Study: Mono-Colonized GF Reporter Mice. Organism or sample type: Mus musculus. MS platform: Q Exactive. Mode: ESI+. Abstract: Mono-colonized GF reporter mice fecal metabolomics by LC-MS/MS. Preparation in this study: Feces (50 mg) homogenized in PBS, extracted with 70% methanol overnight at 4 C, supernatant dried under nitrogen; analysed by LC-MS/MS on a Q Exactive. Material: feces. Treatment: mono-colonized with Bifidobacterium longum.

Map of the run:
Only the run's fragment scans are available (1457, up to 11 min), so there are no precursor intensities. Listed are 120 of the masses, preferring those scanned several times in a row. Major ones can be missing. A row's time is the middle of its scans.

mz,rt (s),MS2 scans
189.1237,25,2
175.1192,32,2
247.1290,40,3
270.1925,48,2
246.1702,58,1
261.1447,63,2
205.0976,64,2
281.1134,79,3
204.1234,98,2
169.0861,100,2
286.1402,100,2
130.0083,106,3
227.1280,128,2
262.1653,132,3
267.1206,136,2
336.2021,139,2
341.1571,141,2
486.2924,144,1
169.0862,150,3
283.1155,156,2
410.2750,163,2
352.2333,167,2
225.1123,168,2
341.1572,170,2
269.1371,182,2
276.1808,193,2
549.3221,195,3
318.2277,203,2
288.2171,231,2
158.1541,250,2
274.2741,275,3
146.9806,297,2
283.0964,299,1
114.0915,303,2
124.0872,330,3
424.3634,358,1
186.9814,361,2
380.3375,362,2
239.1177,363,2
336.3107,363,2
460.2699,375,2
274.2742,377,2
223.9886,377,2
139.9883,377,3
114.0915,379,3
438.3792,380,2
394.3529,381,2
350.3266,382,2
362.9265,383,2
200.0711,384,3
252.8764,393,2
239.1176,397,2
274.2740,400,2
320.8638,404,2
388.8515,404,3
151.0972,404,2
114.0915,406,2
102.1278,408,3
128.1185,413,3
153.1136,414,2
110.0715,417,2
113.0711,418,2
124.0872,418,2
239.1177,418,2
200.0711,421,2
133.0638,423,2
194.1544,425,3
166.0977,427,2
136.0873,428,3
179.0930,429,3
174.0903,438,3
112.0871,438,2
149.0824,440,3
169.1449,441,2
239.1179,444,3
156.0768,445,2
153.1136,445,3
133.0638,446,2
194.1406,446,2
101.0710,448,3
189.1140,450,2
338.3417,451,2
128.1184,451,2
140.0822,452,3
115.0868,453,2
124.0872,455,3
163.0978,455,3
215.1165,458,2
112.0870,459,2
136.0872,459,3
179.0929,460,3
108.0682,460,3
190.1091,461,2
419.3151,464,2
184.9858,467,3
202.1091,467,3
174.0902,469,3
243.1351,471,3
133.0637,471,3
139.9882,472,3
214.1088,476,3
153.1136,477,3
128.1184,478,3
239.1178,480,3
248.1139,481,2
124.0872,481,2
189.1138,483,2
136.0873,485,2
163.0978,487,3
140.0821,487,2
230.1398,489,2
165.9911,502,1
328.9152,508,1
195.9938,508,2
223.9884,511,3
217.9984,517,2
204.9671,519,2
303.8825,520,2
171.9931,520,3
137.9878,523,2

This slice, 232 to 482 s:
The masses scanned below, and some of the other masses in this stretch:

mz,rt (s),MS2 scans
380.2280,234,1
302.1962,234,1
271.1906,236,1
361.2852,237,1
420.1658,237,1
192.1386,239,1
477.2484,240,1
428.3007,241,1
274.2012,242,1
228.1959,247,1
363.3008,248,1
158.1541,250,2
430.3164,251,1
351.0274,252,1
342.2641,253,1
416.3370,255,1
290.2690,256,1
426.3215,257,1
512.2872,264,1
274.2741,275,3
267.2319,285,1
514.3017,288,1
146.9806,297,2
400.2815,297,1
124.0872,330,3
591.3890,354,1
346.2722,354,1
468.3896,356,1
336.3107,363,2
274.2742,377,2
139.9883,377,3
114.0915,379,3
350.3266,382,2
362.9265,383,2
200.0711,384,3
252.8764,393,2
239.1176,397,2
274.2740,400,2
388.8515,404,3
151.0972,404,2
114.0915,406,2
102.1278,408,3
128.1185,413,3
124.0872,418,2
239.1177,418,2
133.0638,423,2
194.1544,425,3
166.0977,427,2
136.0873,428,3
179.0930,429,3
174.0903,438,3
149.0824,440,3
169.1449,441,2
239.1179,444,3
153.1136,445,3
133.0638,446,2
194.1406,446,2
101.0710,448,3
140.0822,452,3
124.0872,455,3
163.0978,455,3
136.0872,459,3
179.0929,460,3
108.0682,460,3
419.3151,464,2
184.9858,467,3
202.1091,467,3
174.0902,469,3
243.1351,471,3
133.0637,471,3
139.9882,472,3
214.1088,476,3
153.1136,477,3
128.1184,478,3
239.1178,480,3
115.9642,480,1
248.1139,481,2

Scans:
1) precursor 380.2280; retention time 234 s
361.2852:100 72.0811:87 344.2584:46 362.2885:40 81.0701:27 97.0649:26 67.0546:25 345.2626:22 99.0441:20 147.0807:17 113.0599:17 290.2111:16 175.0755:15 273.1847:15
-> Composition C17H34NO8+; not identified further. This scan alone may not settle the call. (p = 0.95).
Fragment ions:
67.0546: C5H7+
81.0701: C6H9+
97.0649: C6H9O+
99.0441: C5H7O2+
113.0599: C6H9O2+
147.0807: C10H11O+
175.0755: C11H11O2+

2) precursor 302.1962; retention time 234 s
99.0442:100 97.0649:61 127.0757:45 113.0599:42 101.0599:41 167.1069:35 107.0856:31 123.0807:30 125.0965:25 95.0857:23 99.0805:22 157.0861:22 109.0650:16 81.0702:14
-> Composition C15H28NO5+; not identified further. (p = 0.97).
Fragment ions:
81.0702: C6H9+
95.0857: C7H11+
97.0649: C6H9O+
99.0442: C5H7O2+
99.0805: C6H11O+
101.0599: C5H9O2+
107.0856: C8H11+
109.0650: C7H9O+
113.0599: C6H9O2+
123.0807: C8H11O+
125.0965: C8H13O+
127.0757: C7H11O2+
157.0861: C8H13O3+
167.1069: C10H15O2+

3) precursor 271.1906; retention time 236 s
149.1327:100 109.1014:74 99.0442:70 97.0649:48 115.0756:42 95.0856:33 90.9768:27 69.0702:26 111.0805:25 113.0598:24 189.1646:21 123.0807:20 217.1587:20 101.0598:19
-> Composition C15H27O4+; not identified further. (p = 0.98).
Fragment ions:
69.0702: C5H9+
95.0856: C7H11+
97.0649: C6H9O+
99.0442: C5H7O2+
101.0598: C5H9O2+
109.1014: C8H13+
111.0805: C7H11O+
113.0598: C6H9O2+
115.0756: C6H11O2+
123.0807: C8H11O+
149.1327: C11H17+
189.1646: C14H21+
217.1587: C15H21O+

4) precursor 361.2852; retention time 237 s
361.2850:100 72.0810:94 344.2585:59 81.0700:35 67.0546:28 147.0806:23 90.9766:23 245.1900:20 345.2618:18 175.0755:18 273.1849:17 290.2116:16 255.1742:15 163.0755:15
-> Composition C22H37N2O2+; not identified further. (p = 0.99).
Fragment ions:
67.0546: C5H7+
72.0810: C4H10N+
81.0700: C6H9+
147.0806: C10H11O+
163.0755: C10H11O2+
175.0755: C11H11O2+
245.1900: C17H25O+
273.1849: C18H25O2+
290.2116: C18H28NO2+
344.2585: C22H34NO2+
361.2850: precursor

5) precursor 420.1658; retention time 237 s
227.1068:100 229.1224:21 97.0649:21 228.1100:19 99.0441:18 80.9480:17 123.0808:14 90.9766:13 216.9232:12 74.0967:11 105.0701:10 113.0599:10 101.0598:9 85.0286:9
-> Ion C21H26NO8+, likely [M+NH4]+ of C21H22O8; structure open. (p = 0.94).
Fragment ions:
85.0286: C4H5O2+
97.0649: C6H9O+
99.0441: C5H7O2+
101.0598: C5H9O2+
105.0701: C8H9+
113.0599: C6H9O2+
123.0808: C8H11O+
227.1068: C15H15O2+
229.1224: C15H17O2+

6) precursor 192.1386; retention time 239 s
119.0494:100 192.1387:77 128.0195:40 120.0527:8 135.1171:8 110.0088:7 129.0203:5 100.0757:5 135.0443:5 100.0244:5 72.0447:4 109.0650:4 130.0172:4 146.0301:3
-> Composition C12H18NO+; not identified further. (p = 1.00). Class: Benzene and substituted derivatives.
Fragment ions:
100.0757: C5H10NO+
119.0494: C8H7O+
135.1171: C10H15+
192.1387: precursor

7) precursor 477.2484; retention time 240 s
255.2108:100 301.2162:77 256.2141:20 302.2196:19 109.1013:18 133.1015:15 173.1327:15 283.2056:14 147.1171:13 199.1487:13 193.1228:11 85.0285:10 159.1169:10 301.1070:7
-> Composition C26H37O8+; not identified further. (p = 0.96).
Fragment ions:
85.0285: C4H5O2+
109.1013: C8H13+
133.1015: C10H13+
147.1171: C11H15+
159.1169: C12H15+
173.1327: C13H17+
193.1228: C12H17O2+
199.1487: C15H19+
255.2108: C19H27+
283.2056: C20H27O+
301.1070: C17H17O5+
301.2162: C20H29O2+

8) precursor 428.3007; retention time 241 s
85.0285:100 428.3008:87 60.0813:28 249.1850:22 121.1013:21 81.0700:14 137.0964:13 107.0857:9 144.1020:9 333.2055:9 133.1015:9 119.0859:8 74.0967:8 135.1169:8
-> Fragments are those of a acylcarnitine. Mass fits CAR 16:2;O2, C23H41NO6, as [M+H]+. Only the carbons, unsaturation and extra oxygens of the chain are known.
Fragment ions:
60.0813: C3H10N+
74.0967: C4H12N+
81.0700: C6H9+
85.0285: C4H5O2+
107.0857: C8H11+
119.0859: C9H11+
121.1013: C9H13+
133.1015: C10H13+
135.1169: C10H15+
137.0964: C9H13O+
144.1020: C7H14NO2+
249.1850: C16H25O2+
333.2055: C20H29O4+
428.3008: precursor

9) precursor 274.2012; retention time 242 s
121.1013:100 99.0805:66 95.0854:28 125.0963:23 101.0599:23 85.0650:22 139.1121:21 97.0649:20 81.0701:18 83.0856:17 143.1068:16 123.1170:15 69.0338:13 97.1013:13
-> Composition C14H28NO4+; not identified further. (p = 0.98).
Fragment ions:
69.0338: C4H5O+
81.0701: C6H9+
83.0856: C6H11+
85.0650: C5H9O+
95.0854: C7H11+
97.0649: C6H9O+
97.1013: C7H13+
99.0805: C6H11O+
101.0599: C5H9O2+
121.1013: C9H13+
123.1170: C9H15+
125.0963: C8H13O+
139.1121: C9H15O+
143.1068: C8H15O2+

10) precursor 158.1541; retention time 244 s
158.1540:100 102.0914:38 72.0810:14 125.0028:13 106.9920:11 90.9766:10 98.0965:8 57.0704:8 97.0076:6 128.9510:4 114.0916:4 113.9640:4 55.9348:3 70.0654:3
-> Composition C9H20NO+; not identified further. (p = 1.00).
Fragment ions:
57.0704: C4H9+
70.0654: C4H8N+
72.0810: C4H10N+
98.0965: C6H12N+
102.0914: C5H12NO+
114.0916: C6H12NO+
158.1540: precursor

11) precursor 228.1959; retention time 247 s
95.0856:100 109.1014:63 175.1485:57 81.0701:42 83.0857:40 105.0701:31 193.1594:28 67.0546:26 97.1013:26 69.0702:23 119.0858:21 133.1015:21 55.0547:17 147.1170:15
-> Composition C13H26NO2+; not identified further. (p = 1.00). Class: Fatty Acyls.
Fragment ions:
55.0547: C4H7+
67.0546: C5H7+
69.0702: C5H9+
81.0701: C6H9+
83.0857: C6H11+
95.0856: C7H11+
97.1013: C7H13+
105.0701: C8H9+
109.1014: C8H13+
119.0858: C9H11+
133.1015: C10H13+
147.1170: C11H15+
175.1485: C13H19+
193.1594: C13H21O+

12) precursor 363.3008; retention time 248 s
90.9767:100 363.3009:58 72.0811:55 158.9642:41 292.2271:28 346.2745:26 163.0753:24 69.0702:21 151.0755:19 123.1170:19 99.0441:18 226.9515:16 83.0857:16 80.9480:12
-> Composition C22H39N2O2+; not identified further. This ion alone may not settle the call. (p = 0.91).
Fragment ions:
69.0702: C5H9+
72.0811: C4H10N+
83.0857: C6H11+
99.0441: C5H7O2+
123.1170: C9H15+
151.0755: C9H11O2+
163.0753: C10H11O2+
292.2271: C18H30NO2+
346.2745: C22H36NO2+
363.3009: precursor

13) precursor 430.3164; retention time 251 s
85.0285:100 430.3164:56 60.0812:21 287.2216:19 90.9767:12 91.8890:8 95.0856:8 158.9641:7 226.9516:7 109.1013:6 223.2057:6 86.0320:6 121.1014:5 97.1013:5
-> [M+H]+ of CAR 16:1;O2, C23H43NO6 (rule-based lipid annotation). Only the carbons, unsaturation and extra oxygens of the chain are known.
Fragment ions:
60.0812: C3H10N+
85.0285: C4H5O2+
95.0856: C7H11+
97.1013: C7H13+
109.1013: C8H13+
121.1014: C9H13+
223.2057: C15H27O+
287.2216: C16H31O4+
430.3164: precursor

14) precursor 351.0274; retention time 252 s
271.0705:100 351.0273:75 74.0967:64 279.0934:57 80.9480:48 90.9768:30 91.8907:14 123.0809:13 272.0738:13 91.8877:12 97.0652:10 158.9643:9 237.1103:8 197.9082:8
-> Neutral losses: SO3 to 271.0705. Small ions: 123.0809 C8H11O+, 97.0652 C6H9O+, 74.0967 C4H12N+.

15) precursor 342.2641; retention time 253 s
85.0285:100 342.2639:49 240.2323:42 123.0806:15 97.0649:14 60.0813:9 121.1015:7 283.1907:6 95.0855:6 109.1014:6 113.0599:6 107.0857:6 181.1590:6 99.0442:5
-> Level 3: CAR 12:1 | C19H35NO4 | [M+H]+.
Fragment ions:
60.0813: C3H10N+
85.0285: C4H5O2+
95.0855: C7H11+
97.0649: C6H9O+
99.0442: C5H7O2+
107.0857: C8H11+
109.1014: C8H13+
113.0599: C6H9O2+
121.1015: C9H13+
123.0806: C8H11O+
181.1590: C12H21O+
240.2323: C15H30NO+
283.1907: C16H27O4+
342.2639: precursor

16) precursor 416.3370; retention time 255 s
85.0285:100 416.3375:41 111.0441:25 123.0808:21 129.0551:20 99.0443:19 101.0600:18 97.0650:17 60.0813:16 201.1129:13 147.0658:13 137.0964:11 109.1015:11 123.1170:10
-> Fragments are those of a acylcarnitine. Mass fits CAR 16:0;O, C23H45NO5, as [M+H]+.
Fragment ions:
60.0813: C3H10N+
85.0285: C4H5O2+
97.0650: C6H9O+
99.0443: C5H7O2+
101.0600: C5H9O2+
109.1015: C8H13+
111.0441: C6H7O2+
123.0808: C8H11O+
123.1170: C9H15+
129.0551: C6H9O3+
137.0964: C9H13O+
147.0658: C6H11O4+
201.1129: C10H17O4+
416.3375: precursor

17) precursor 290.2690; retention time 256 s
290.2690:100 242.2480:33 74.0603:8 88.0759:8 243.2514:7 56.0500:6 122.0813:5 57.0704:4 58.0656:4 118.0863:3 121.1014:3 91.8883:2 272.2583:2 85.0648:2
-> Composition C16H36NO3+; not identified further. (p = 0.99). Class: Organonitrogen compounds.
Fragment ions:
56.0500: C3H6N+
57.0704: C4H9+
58.0656: C3H8N+
74.0603: C3H8NO+
85.0648: C5H9O+
88.0759: C4H10NO+
118.0863: C5H12NO2+
121.1014: C9H13+
122.0813: C4H12NO3+
242.2480: C15H32NO+
272.2583: C16H34NO2+
290.2690: precursor

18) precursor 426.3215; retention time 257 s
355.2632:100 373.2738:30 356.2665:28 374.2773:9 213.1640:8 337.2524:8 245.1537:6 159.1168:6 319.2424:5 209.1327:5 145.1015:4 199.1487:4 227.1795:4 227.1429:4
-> Neutral formula C24H40O5 ([M+NH4]+); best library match cholic acid, SMILES CC(CCC(=O)O)C1CCC2C3C(O)CC4CC(O)CCC4(C)C3CC(O)C12C. Class: Lipids and lipid-like molecules > Steroids and steroid derivatives.
Fragment ions:
145.1015: C11H13+
159.1168: C12H15+
199.1487: C15H19+
209.1327: C16H17+
213.1640: C16H21+
227.1429: C16H19O+
227.1795: C17H23+
337.2524: C24H33O+
355.2632: C24H35O2+
373.2738: C24H37O3+

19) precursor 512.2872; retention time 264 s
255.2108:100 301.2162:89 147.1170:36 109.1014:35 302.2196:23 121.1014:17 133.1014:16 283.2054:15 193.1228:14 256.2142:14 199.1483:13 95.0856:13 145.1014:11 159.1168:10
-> Small ions: 159.1168 C12H15+, 147.1170 C11H15+, 145.1014 C11H13+, 133.1014 C10H13+, 121.1014 C9H13+, 109.1014 C8H13+, 95.0856 C7H11+.

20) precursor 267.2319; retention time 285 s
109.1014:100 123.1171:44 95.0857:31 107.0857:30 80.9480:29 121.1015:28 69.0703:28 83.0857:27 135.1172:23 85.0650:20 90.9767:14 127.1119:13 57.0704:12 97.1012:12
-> Ion C17H31O2+, likely [M+H]+ of C17H30O2; structure open. (p = 0.78).
Fragment ions:
57.0704: C4H9+
69.0703: C5H9+
83.0857: C6H11+
85.0650: C5H9O+
95.0857: C7H11+
97.1012: C7H13+
107.0857: C8H11+
109.1014: C8H13+
121.1015: C9H13+
123.1171: C9H15+
127.1119: C8H15O+
135.1172: C10H15+

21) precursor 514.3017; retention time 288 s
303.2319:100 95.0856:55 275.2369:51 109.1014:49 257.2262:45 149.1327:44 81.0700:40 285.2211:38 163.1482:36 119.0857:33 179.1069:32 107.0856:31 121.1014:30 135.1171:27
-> Ion C26H44NO9+, likely [M+NH4]+ of C26H40O9; structure open. (p = 0.75).
Fragment ions:
81.0700: C6H9+
95.0856: C7H11+
107.0856: C8H11+
109.1014: C8H13+
119.0857: C9H11+
121.1014: C9H13+
135.1171: C10H15+
149.1327: C11H17+
163.1482: C12H19+
179.1069: C11H15O2+
257.2262: C19H29+
275.2369: C19H31O+
285.2211: C20H29O+
303.2319: C20H31O2+

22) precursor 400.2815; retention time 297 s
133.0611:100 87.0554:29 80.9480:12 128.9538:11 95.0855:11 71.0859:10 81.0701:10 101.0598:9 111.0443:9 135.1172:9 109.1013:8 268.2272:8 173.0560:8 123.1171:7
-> Tentatively CCCCCCCCCCCCCC(=O)NCC(=O)NC(CC(N)=O)C(=O)O or a related isomer (C20H37N3O5, [M+H]+). (p = 0.52). Class: Carboxylic acids and derivatives.
Fragment ions:
71.0859: C5H11+
81.0701: C6H9+
87.0554: C3H7N2O+
95.0855: C7H11+
101.0598: C5H9O2+
109.1013: C8H13+
111.0443: C6H7O2+
123.1171: C9H15+
133.0611: C4H9N2O3+
135.1172: C10H15+
173.0560: C6H9N2O4+
268.2272: C16H30NO2+
Chance of each structure for C20H37N3O5 [M+H]+:
0.44 CCCCCCCCCCCCCC(=O)NCC(=O)NC(CC(N)=O)C(=O)O
0.06 CCCCCCCCCCCCCC(=O)NC(CC(N)=O)C(=O)NCC(=O)O (in silico)
0.50 none of these

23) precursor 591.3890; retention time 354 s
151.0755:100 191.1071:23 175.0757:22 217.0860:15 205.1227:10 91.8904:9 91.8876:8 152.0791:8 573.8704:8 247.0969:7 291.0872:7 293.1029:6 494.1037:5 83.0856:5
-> Best ion formula, uncertain: C34H55O8+. (p = 0.70).
Fragment ions:
83.0856: C6H11+
151.0755: C9H11O2+
175.0757: C11H11O2+
191.1071: C12H15O2+
205.1227: C13H17O2+
217.0860: C13H13O3+
247.0969: C14H15O4+
291.0872: C15H15O6+
293.1029: C15H17O6+

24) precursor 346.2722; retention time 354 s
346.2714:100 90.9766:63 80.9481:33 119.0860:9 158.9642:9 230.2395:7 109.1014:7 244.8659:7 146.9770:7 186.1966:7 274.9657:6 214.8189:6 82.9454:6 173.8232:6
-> Composition C20H37NNaO2+; not identified further. This ion alone may not settle the call.

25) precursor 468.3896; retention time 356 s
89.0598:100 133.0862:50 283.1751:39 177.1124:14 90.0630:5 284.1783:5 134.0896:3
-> Ion C24H54NO7+, likely [M+NH4]+ of C24H50O7; structure open. (p = 0.89). Class: Organooxygen compounds.
Fragment ions:
283.1751: C12H27O7+
Chance of each structure for C24H50O7 [M+NH4]+:
0.15 Hexaethylene glycol monododecyl ether, CCCCCCCCCCCCOCCOCCOCCOCCOCCOCCO
0.05 CCCCCCCCCCC(C)OCCOCCOCCOCCOCCOCCO (in silico)
0.04 CCCCCCCC(CCCC)OCCOCCOCCOCCOCCOCCO
0.76 none of these

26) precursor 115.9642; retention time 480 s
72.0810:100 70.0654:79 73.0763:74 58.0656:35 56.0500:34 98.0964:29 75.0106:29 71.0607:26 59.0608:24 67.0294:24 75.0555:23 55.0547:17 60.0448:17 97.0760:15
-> No confident match or formula.

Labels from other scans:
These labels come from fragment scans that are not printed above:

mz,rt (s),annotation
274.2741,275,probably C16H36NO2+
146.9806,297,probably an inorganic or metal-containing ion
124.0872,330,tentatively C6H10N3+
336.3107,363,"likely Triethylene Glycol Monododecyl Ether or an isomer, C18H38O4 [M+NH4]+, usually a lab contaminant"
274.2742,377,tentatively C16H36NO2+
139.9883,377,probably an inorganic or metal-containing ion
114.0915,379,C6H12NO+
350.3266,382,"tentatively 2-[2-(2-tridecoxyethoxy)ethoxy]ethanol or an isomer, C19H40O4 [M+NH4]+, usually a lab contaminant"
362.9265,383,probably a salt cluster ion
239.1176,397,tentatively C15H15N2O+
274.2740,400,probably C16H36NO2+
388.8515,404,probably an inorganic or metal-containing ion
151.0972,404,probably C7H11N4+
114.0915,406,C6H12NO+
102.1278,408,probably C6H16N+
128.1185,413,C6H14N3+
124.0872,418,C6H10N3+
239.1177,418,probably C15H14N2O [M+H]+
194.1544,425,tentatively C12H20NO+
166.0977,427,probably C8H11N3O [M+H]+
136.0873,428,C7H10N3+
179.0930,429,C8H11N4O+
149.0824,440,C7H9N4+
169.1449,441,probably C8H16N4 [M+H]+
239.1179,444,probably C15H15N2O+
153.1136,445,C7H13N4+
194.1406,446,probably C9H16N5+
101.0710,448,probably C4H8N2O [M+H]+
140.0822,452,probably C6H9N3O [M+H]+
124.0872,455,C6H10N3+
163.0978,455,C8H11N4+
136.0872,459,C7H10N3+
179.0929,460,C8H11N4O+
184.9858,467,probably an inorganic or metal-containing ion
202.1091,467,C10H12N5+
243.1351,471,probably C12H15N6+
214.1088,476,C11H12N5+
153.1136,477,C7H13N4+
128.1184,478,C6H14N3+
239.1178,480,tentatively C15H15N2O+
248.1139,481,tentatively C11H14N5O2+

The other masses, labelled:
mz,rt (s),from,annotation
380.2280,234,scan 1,probably C17H34NO8+
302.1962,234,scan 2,C15H28NO5+
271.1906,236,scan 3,C15H27O4+
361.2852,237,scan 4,C22H37N2O2+
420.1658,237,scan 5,probably C21H22O8 [M+NH4]+
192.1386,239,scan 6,C12H18NO+
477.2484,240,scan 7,C26H37O8+
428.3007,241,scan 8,"CAR 16:2;O2, C23H41NO6 [M+H]+"
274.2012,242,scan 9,C14H28NO4+
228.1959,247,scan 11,C13H26NO2+
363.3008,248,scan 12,probably C22H39N2O2+
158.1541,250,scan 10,C9H20NO+
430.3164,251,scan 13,"CAR 16:1;O2, C23H43NO6 [M+H]+"
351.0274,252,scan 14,unlabelled
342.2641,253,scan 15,"CAR 12:1, C19H35NO4 [M+H]+"
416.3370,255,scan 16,"CAR 16:0;O, C23H45NO5 [M+H]+"
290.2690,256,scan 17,C16H36NO3+
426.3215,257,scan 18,"putatively cholic acid, C24H40O5 [M+NH4]+"
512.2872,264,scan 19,unlabelled
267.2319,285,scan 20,probably C17H30O2 [M+H]+
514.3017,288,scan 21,probably C26H40O9 [M+NH4]+
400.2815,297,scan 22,"tentatively CCCCCCCCCCCCCC(=O)NCC(=O)NC(CC(N)=O)C(=O)O or an isomer, C20H37N3O5 [M+H]+"
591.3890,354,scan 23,tentatively C34H55O8+
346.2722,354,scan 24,probably C20H37NNaO2+
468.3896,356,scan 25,"probably C24H50O7 [M+NH4]+, in a PEG-type series, so probably a contaminant"
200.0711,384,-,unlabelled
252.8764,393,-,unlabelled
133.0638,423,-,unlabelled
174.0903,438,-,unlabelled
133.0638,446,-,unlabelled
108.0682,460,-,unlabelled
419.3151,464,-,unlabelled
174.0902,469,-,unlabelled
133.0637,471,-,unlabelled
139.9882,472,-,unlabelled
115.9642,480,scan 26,unlabelled